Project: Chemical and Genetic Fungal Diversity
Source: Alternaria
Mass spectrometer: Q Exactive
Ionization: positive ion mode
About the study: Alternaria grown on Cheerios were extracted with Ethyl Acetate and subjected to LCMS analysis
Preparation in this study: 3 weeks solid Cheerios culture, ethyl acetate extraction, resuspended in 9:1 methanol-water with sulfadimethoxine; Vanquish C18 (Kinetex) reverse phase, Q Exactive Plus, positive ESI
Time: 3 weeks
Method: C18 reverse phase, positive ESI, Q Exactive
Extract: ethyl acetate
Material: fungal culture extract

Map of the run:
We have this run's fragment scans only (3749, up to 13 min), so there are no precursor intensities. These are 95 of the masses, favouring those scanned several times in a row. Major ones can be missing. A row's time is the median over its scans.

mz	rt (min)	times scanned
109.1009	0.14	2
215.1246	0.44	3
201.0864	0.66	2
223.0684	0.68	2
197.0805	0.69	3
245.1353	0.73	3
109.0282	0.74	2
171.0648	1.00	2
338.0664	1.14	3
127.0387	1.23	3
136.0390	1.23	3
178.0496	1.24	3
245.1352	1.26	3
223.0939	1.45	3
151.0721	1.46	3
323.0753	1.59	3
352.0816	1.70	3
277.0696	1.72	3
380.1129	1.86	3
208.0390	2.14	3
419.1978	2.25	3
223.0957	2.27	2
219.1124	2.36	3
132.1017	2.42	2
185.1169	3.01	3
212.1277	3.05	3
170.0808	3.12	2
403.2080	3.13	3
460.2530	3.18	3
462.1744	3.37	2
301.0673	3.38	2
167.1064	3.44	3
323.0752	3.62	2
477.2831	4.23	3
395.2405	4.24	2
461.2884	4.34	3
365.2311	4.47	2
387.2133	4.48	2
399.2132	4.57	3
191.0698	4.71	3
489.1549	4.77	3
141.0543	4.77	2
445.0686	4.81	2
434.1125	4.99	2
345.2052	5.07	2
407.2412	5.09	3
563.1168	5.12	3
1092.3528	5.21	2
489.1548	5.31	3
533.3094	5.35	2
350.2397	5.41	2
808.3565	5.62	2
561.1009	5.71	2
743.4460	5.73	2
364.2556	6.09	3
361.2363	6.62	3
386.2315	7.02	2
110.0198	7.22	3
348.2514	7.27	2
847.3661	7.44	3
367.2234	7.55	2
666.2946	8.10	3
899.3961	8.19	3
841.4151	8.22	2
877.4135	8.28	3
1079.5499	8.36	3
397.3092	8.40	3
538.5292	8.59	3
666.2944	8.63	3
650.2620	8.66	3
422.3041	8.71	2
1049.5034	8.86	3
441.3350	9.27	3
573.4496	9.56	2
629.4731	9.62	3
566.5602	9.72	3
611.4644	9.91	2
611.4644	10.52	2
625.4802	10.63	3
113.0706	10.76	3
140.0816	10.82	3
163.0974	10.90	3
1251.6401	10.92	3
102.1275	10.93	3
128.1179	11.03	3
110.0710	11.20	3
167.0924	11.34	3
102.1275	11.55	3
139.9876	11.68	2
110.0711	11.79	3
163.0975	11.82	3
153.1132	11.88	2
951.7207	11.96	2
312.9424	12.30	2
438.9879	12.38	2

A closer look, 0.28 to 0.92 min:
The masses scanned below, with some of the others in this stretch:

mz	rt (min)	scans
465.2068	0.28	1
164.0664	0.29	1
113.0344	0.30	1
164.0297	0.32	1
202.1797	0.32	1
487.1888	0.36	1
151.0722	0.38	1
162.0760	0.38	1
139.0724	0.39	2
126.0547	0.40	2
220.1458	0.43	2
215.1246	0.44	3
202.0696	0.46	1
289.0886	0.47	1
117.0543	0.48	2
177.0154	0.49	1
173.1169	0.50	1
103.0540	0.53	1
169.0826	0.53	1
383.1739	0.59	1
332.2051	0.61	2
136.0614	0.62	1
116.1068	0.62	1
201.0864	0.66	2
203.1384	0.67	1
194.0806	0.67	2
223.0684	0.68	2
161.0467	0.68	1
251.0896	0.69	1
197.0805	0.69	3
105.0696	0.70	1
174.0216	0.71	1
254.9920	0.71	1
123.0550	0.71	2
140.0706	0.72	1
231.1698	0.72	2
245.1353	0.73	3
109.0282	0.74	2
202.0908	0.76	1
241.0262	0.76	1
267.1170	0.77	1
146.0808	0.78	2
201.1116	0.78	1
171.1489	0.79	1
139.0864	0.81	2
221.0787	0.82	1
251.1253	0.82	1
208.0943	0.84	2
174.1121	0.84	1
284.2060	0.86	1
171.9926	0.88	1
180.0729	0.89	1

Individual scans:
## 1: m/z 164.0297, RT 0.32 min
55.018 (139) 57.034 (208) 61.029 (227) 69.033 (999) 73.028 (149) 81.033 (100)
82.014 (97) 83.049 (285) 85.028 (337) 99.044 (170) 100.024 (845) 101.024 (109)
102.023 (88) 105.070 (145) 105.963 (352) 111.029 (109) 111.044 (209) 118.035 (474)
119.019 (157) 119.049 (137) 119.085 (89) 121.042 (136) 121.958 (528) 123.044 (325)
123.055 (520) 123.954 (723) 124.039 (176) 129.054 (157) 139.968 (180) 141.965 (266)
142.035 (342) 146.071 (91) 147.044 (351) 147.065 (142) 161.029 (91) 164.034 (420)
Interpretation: Fragments with one fitting formula: 124.039 C6H6NO2+, 111.044 C6H7O2+, 99.044 C5H7O2+, 85.028 C4H5O2+, 83.049 C5H7O+, 73.028 C3H5O2+.

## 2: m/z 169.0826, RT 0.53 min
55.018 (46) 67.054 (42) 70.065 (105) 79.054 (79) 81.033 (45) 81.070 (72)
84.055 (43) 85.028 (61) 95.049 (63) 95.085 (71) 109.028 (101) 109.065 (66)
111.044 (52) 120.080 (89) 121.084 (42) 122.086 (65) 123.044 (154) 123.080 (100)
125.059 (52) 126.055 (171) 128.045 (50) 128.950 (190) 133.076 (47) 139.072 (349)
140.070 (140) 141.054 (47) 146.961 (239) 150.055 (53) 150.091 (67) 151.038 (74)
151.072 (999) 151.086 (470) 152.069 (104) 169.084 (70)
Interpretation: Best ion formula, uncertain: C5H9N6O+. Another ion of the same compound would help confirm this.

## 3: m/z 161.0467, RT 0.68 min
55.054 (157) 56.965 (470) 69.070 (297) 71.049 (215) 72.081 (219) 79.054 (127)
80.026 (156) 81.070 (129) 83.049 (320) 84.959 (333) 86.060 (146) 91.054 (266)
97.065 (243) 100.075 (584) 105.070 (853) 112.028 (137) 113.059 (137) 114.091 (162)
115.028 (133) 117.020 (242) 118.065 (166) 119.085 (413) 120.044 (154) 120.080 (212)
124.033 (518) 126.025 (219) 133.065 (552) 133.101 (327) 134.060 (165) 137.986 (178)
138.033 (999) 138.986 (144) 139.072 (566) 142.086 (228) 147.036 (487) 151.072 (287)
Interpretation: Fragments with one fitting formula: 100.075 C5H10NO+, 97.065 C6H9O+, 91.054 C7H7+, 86.060 C4H8NO+, 83.049 C5H7O+, 81.070 C6H9+, 79.054 C6H7+, 72.081 C4H10N+, 71.049 C4H7O+, 69.070 C5H9+, 55.054 C4H7+.

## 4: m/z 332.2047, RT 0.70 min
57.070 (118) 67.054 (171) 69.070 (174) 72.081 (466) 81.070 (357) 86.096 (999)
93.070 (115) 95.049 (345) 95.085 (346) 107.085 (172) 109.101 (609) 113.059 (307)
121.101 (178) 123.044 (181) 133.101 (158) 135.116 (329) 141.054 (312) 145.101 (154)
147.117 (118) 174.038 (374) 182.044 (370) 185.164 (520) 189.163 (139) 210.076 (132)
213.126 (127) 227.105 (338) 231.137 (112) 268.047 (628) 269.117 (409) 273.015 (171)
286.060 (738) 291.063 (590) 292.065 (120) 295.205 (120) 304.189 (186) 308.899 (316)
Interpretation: Best ion formula, uncertain: C16H30NO6+. This scan alone may not settle the call. (p = 0.70).
Peaks: m/z 231.137 C15H19O2+; m/z 213.126 C15H17O+; m/z 189.163 C14H21+; m/z 182.044 C8H8NO4+; m/z 174.038 C6H8NO5+; m/z 147.117 C11H15+; m/z 145.101 C11H13+; m/z 141.054 C7H9O3+; m/z 135.116 C10H15+; m/z 133.101 C10H13+; m/z 123.044 C7H7O2+; m/z 113.059 C6H9O2+; m/z 109.101 C8H13+; m/z 107.085 C8H11+; m/z 95.085 C7H11+; m/z 95.049 C6H7O+; m/z 93.070 C7H9+; m/z 81.070 C6H9+; m/z 69.070 C5H9+; m/z 67.054 C5H7+; m/z 57.070 C4H9+

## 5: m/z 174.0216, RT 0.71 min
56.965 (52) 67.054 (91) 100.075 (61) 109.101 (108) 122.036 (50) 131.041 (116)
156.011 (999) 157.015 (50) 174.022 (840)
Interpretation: Best ion formula, uncertain: C6H8NO3S+. (p = 0.64).
Peaks: m/z 174.022 C6H8NO3S+ precursor; m/z 156.011 C6H6NO2S+ (H2O lost); m/z 67.054 C5H7+
Possible structures for C6H7NO3S [M+H]+ (probability): 2-(1-hydroxyethyl)-1,3-thiazole-4-carboxylic acid, CC(O)c1nc(C(=O)O)cs1: 0.14; not listed: 0.86

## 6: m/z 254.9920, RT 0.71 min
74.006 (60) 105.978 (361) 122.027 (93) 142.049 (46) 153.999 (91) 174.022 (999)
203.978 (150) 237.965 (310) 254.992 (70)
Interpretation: C6H11N2O3S3+; most likely C6H10N2O3S3 as [M+H]+. No structure assigned. (p = 0.74).
Peaks: m/z 254.992 C6H11N2O3S3+ precursor; m/z 237.965 C6H8NO3S3+ (NH3 lost); m/z 203.978 C6H6NO3S2+; m/z 174.022 C6H8NO3S+ (H3NS2 lost); m/z 153.999 C3H8NO2S2+; m/z 122.027 C3H8NO2S+; m/z 105.978 C2H4NS2+; m/z 74.006 C2H4NS+
Possible structures for C6H10N2O3S3 [M+H]+ (probability): NC1CSSSCC(C(=O)O)NC1=O (in silico): 0.11; not listed: 0.89

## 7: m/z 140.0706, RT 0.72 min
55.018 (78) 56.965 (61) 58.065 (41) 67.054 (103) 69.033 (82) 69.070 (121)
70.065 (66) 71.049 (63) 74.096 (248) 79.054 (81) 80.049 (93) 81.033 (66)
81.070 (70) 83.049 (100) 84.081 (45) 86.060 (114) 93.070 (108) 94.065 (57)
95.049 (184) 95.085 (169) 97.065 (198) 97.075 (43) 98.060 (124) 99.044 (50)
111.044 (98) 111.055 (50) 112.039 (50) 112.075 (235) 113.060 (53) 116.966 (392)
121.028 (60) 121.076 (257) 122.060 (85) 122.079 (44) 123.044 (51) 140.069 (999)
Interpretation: Best ion formula, uncertain: C7H10NO2+. (p = 0.78).
Peaks: m/z 140.069 C7H10NO2+ precursor; m/z 123.044 C7H7O2+ (NH3 lost); m/z 122.060 C7H8NO+ (H2O lost); m/z 113.060 C6H9O2+ (HCN lost); m/z 112.075 C6H10NO+ (CO lost); m/z 112.039 C5H6NO2+ (C2H4 lost); m/z 111.044 C6H7O2+ (CH3N lost); m/z 99.044 C5H7O2+ (C2H3N lost); m/z 98.060 C5H8NO+ (C2H2O lost); m/z 97.065 C6H9O+ (HNCO lost); m/z 95.049 C6H7O+ (CH3NO lost); m/z 94.065 C6H8N+ (CH2O2 lost); m/z 86.060 C4H8NO+ (C3H2O lost); m/z 84.081 C5H10N+ (C2O2 lost); m/z 83.049 C5H7O+ (C2H3NO lost); m/z 81.070 C6H9+ (CHNO2 lost); m/z 81.033 C5H5O+ (C2H5NO lost); m/z 80.049 C5H6N+ (C2H4O2 lost); m/z 79.054 C6H7+ (CH3NO2 lost); m/z 71.049 C4H7O+ (C3H3NO lost); m/z 70.065 C4H8N+ (C3H2O2 lost); m/z 69.070 C5H9+ (C2HNO2 lost); m/z 69.033 C4H5O+ (C3H5NO lost); m/z 67.054 C5H7+ (C2H3NO2 lost); m/z 58.065 C3H8N+ (C4H2O2 lost); m/z 55.018 C3H3O+ (C4H7NO lost)

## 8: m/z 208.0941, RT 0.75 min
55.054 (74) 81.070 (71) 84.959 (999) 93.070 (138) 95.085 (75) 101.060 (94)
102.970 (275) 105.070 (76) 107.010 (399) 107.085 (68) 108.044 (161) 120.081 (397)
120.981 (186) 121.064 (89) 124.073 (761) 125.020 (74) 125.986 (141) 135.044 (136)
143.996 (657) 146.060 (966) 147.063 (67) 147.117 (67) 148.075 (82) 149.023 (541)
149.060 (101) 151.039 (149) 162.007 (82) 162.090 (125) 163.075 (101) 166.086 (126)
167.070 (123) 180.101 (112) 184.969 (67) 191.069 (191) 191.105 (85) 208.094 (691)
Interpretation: The ion is C9H15NNaO3+. Another ion of the same compound would help confirm this.

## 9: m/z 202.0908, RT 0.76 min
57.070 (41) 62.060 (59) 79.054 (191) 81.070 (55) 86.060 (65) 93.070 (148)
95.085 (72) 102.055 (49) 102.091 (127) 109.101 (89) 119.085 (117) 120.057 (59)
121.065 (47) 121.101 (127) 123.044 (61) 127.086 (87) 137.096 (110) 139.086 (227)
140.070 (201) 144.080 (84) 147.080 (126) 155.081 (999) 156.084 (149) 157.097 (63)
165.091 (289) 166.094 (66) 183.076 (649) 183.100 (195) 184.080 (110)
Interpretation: Fragments with one fitting formula: 140.070 C7H10NO2+, 137.096 C9H13O+, 109.101 C8H13+, 102.091 C5H12NO+, 95.085 C7H11+, 93.070 C7H9+, 86.060 C4H8NO+, 81.070 C6H9+, 79.054 C6H7+, 62.060 C2H8NO+.

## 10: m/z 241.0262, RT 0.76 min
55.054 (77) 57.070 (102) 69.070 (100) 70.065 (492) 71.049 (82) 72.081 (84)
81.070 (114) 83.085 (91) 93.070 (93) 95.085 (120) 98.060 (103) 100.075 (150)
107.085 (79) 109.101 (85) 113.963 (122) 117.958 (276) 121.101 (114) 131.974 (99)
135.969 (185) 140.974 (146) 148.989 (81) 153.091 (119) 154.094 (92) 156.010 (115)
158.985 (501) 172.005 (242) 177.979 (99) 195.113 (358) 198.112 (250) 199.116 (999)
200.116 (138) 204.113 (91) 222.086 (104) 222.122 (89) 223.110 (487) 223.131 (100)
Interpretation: Fragments with one fitting formula: 98.060 C5H8NO+, 93.070 C7H9+, 81.070 C6H9+, 71.049 C4H7O+, 55.054 C4H7+.

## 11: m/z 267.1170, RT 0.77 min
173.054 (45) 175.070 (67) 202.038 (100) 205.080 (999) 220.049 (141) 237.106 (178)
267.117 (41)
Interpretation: C8H16N6NaO3+; most likely C8H16N6O3 as [M+Na]+. No structure assigned. (p = 0.77).
Peaks: m/z 267.117 C8H16N6NaO3+ precursor; m/z 237.106 C7H14N6NaO2+ (CH2O lost); m/z 205.080 C6H10N6NaO+ (C2H6O2 lost)
Possible structures for C8H16N6O3 [M+Na]+ (probability): COCN(COC)c1nc(N)nc(NCO)n1: 0.47; COCNc1nc(NCO)nc(NCOC)n1: 0.10; COCNc1nc(N)nc(N(CO)COC)n1: 0.05; not listed: 0.38

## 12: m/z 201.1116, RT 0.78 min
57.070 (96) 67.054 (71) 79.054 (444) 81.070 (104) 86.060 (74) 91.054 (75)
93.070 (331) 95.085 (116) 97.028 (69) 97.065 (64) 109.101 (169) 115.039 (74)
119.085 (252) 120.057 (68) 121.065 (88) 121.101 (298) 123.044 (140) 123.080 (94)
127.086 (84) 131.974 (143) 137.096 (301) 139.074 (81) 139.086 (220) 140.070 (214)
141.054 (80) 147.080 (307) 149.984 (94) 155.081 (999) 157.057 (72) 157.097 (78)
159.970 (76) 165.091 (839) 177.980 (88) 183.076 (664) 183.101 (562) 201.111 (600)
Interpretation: C10H17O4+; most likely C10H16O4 as [M+H]+. No structure assigned. (p = 0.88).
Peaks: m/z 201.111 C10H17O4+ precursor; m/z 183.101 C10H15O3+ (H2O lost); m/z 165.091 C10H13O2+ (2 H2O lost); m/z 147.080 C10H11O+ (3 H2O lost); m/z 141.054 C7H9O3+ (C3H8O lost); m/z 137.096 C9H13O+ (CH2O2 + H2O lost); m/z 123.080 C8H11O+ (C2H6O3 lost); m/z 123.044 C7H7O2+; m/z 121.065 C8H9O+; m/z 119.085 C9H11+; m/z 115.039 C5H7O3+ (C5H10O lost); m/z 109.101 C8H13+ (C2H4O4 lost); m/z 97.065 C6H9O+; m/z 97.028 C5H5O2+; m/z 95.085 C7H11+; m/z 93.070 C7H9+; m/z 91.054 C7H7+; m/z 81.070 C6H9+; m/z 79.054 C6H7+; m/z 67.054 C5H7+; m/z 57.070 C4H9+

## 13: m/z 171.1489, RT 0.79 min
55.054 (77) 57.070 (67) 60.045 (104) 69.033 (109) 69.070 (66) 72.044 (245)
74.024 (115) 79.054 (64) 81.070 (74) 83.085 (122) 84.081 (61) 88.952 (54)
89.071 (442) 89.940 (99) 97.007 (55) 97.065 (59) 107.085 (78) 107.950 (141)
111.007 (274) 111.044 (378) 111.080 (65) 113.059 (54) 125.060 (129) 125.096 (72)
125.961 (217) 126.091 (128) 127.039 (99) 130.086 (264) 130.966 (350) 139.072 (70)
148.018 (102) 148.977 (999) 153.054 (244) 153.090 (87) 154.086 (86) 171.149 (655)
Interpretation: Best ion formula, uncertain: C9H19N2O+. This scan alone may not settle the call. Much of the strong signal is not assigned to this ion.

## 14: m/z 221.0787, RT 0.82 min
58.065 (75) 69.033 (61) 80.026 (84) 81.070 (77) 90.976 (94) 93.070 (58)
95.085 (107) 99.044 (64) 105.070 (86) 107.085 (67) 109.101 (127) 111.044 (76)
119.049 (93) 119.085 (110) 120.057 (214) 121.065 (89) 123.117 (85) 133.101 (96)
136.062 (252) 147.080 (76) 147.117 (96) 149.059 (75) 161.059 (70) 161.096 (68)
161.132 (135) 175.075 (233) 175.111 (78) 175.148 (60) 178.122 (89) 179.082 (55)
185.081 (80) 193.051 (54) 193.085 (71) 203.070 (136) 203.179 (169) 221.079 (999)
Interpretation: Best ion formula, uncertain: C10H14NaO4+.

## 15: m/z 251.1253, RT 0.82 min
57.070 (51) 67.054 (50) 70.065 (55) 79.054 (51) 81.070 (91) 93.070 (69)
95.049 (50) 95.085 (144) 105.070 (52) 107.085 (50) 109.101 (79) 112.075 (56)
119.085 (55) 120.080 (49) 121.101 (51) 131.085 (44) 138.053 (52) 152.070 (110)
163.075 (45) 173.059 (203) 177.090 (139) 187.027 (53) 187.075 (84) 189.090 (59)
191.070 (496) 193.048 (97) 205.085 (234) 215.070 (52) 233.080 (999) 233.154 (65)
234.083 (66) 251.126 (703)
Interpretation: The ion is C12H20NaO4+. Another ion of the same compound would help confirm this.

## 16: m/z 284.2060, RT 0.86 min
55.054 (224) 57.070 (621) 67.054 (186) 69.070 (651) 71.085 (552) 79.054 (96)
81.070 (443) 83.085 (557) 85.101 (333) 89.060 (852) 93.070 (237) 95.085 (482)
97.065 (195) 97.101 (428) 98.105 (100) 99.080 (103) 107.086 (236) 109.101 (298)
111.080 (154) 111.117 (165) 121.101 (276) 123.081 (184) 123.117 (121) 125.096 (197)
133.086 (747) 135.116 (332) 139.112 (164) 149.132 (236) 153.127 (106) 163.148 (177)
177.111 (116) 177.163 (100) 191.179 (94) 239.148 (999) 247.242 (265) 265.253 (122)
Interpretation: C12H30NO6+; most likely C12H26O6 as [M+NH4]+. No structure assigned. (p = 0.86).
Peaks: m/z 239.148 C10H23O6+ (C2H7N lost); m/z 153.127 C10H17O+; m/z 149.132 C11H17+; m/z 139.112 C9H15O+; m/z 135.116 C10H15+; m/z 133.086 C6H13O3+; m/z 125.096 C8H13O+; m/z 123.117 C9H15+; m/z 123.081 C8H11O+; m/z 111.117 C8H15+; m/z 111.080 C7H11O+; m/z 109.101 C8H13+; m/z 107.086 C8H11+; m/z 99.080 C6H11O+; m/z 97.101 C7H13+; m/z 97.065 C6H9O+; m/z 95.085 C7H11+; m/z 93.070 C7H9+; m/z 89.060 C4H9O2+; m/z 85.101 C6H13+; m/z 83.085 C6H11+; m/z 81.070 C6H9+; m/z 79.054 C6H7+; m/z 71.085 C5H11+; m/z 69.070 C5H9+; m/z 67.054 C5H7+; m/z 57.070 C4H9+; m/z 55.054 C4H7+
Possible structures for C12H26O6 [M+NH4]+ (probability): 3,6,9,12,15-Pentaoxaheptadecan-1-ol, CCOCCOCCOCCOCCOCCO: 0.11; not listed: 0.89

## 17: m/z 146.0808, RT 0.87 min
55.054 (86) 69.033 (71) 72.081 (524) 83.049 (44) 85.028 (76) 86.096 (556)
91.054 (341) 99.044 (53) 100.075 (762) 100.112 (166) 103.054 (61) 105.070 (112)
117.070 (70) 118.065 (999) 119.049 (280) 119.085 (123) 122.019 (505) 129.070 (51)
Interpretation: C6H12NO3+; most likely C6H11NO3 as [M+H]+. No structure assigned.

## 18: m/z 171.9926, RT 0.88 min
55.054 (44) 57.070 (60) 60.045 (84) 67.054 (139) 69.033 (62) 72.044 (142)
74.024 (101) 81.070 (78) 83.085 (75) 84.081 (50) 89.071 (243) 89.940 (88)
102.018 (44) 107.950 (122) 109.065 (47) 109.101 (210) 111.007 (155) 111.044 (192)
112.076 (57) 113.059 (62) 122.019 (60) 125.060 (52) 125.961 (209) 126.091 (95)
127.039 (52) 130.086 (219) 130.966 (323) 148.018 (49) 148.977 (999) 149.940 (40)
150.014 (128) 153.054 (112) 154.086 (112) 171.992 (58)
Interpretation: Likely iron adduct ion: FeC4H8N2O2+. (p = 0.71)

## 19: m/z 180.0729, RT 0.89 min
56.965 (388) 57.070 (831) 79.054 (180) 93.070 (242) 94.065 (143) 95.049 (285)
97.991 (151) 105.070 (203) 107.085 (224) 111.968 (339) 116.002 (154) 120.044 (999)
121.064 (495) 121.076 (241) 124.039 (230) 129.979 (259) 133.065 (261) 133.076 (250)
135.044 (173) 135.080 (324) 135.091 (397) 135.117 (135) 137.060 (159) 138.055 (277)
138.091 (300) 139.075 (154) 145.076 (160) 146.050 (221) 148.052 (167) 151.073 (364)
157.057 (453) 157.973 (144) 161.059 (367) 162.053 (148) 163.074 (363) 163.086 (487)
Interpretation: Fragments with one fitting formula: 135.091 C8H11N2+, 133.076 C8H9N2+, 121.076 C7H9N2+, 107.085 C8H11+, 105.070 C8H9+, 57.070 C4H9+.

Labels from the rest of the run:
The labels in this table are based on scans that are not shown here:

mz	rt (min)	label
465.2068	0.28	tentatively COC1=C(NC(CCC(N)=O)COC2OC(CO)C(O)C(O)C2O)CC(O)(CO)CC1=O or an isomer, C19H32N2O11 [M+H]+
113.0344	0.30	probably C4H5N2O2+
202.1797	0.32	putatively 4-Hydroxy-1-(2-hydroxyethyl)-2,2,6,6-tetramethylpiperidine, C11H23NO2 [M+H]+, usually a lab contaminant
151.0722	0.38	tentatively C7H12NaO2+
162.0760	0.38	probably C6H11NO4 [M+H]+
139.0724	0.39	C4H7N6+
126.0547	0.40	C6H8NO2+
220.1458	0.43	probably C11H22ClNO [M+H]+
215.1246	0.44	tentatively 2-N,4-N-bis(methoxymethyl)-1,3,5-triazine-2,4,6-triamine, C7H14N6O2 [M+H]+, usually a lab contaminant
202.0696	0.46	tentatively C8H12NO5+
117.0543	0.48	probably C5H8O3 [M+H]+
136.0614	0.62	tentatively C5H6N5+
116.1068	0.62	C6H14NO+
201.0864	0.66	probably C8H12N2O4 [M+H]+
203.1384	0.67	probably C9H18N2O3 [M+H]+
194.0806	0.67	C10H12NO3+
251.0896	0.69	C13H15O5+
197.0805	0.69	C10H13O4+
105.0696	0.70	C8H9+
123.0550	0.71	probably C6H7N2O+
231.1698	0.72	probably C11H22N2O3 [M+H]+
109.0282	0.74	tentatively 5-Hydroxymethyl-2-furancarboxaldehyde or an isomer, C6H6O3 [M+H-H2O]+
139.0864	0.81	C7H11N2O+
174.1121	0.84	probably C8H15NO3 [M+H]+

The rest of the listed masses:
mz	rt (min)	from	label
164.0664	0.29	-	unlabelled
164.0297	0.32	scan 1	unlabelled
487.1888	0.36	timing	probably [M+Na]+ of the molecule that gives 465.2068 (C19H32N2O11)
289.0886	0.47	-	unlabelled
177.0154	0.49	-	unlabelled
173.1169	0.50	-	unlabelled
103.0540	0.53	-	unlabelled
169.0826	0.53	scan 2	tentatively C5H9N6O+
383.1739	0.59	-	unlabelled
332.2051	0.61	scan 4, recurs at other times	tentatively C16H30NO6+ (perhaps background, or a peak's tail)
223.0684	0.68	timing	probably [M+Na]+ of the molecule that gives 201.0864 (C8H12N2O4)
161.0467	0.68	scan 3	unlabelled
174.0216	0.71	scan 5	tentatively C6H8NO3S+
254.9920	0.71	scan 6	probably C6H10N2O3S3 [M+H]+
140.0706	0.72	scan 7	tentatively C7H10NO2+
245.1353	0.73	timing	probably [M+H]+ of the molecule that gives 267.1170 (C8H16N6O3)
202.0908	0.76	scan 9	unlabelled
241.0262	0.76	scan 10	unlabelled
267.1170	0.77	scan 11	probably C8H16N6O3 [M+Na]+
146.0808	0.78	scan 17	probably C6H11NO3 [M+H]+
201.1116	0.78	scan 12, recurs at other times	probably C10H16O4 [M+H]+ (perhaps background, or a peak's tail)
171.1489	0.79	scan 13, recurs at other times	tentatively C9H19N2O+ (the spectrum may be mixed) (perhaps background, or a peak's tail)
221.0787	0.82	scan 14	tentatively C10H14NaO4+
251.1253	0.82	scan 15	probably C12H20NaO4+
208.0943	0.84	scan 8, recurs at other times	probably C9H15NNaO3+ (perhaps background, or a peak's tail)
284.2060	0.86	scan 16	probably C12H26O6 [M+NH4]+
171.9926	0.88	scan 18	probably an iron adduct ion
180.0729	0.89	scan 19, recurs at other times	unlabelled (perhaps background, or a peak's tail)

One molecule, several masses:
- At 0.28 min, 2 masses probably come from one molecule, tentatively COC1=C(NC(CCC(N)=O)COC2OC(CO)C(O)C(O)C2O)CC(O)(CO)CC1=O or an isomer (C19H32N2O11): 465.2068 [M+H]+ and 487.1888 [M+Na]+.
- At 0.66 min, 2 masses probably come from one molecule, C8H12N2O4: 201.0864 [M+H]+ and 223.0684 [M+Na]+.
- At 0.77 min, 2 masses probably come from one molecule, C8H16N6O3: 267.1170 [M+Na]+ and 245.1353 [M+H]+.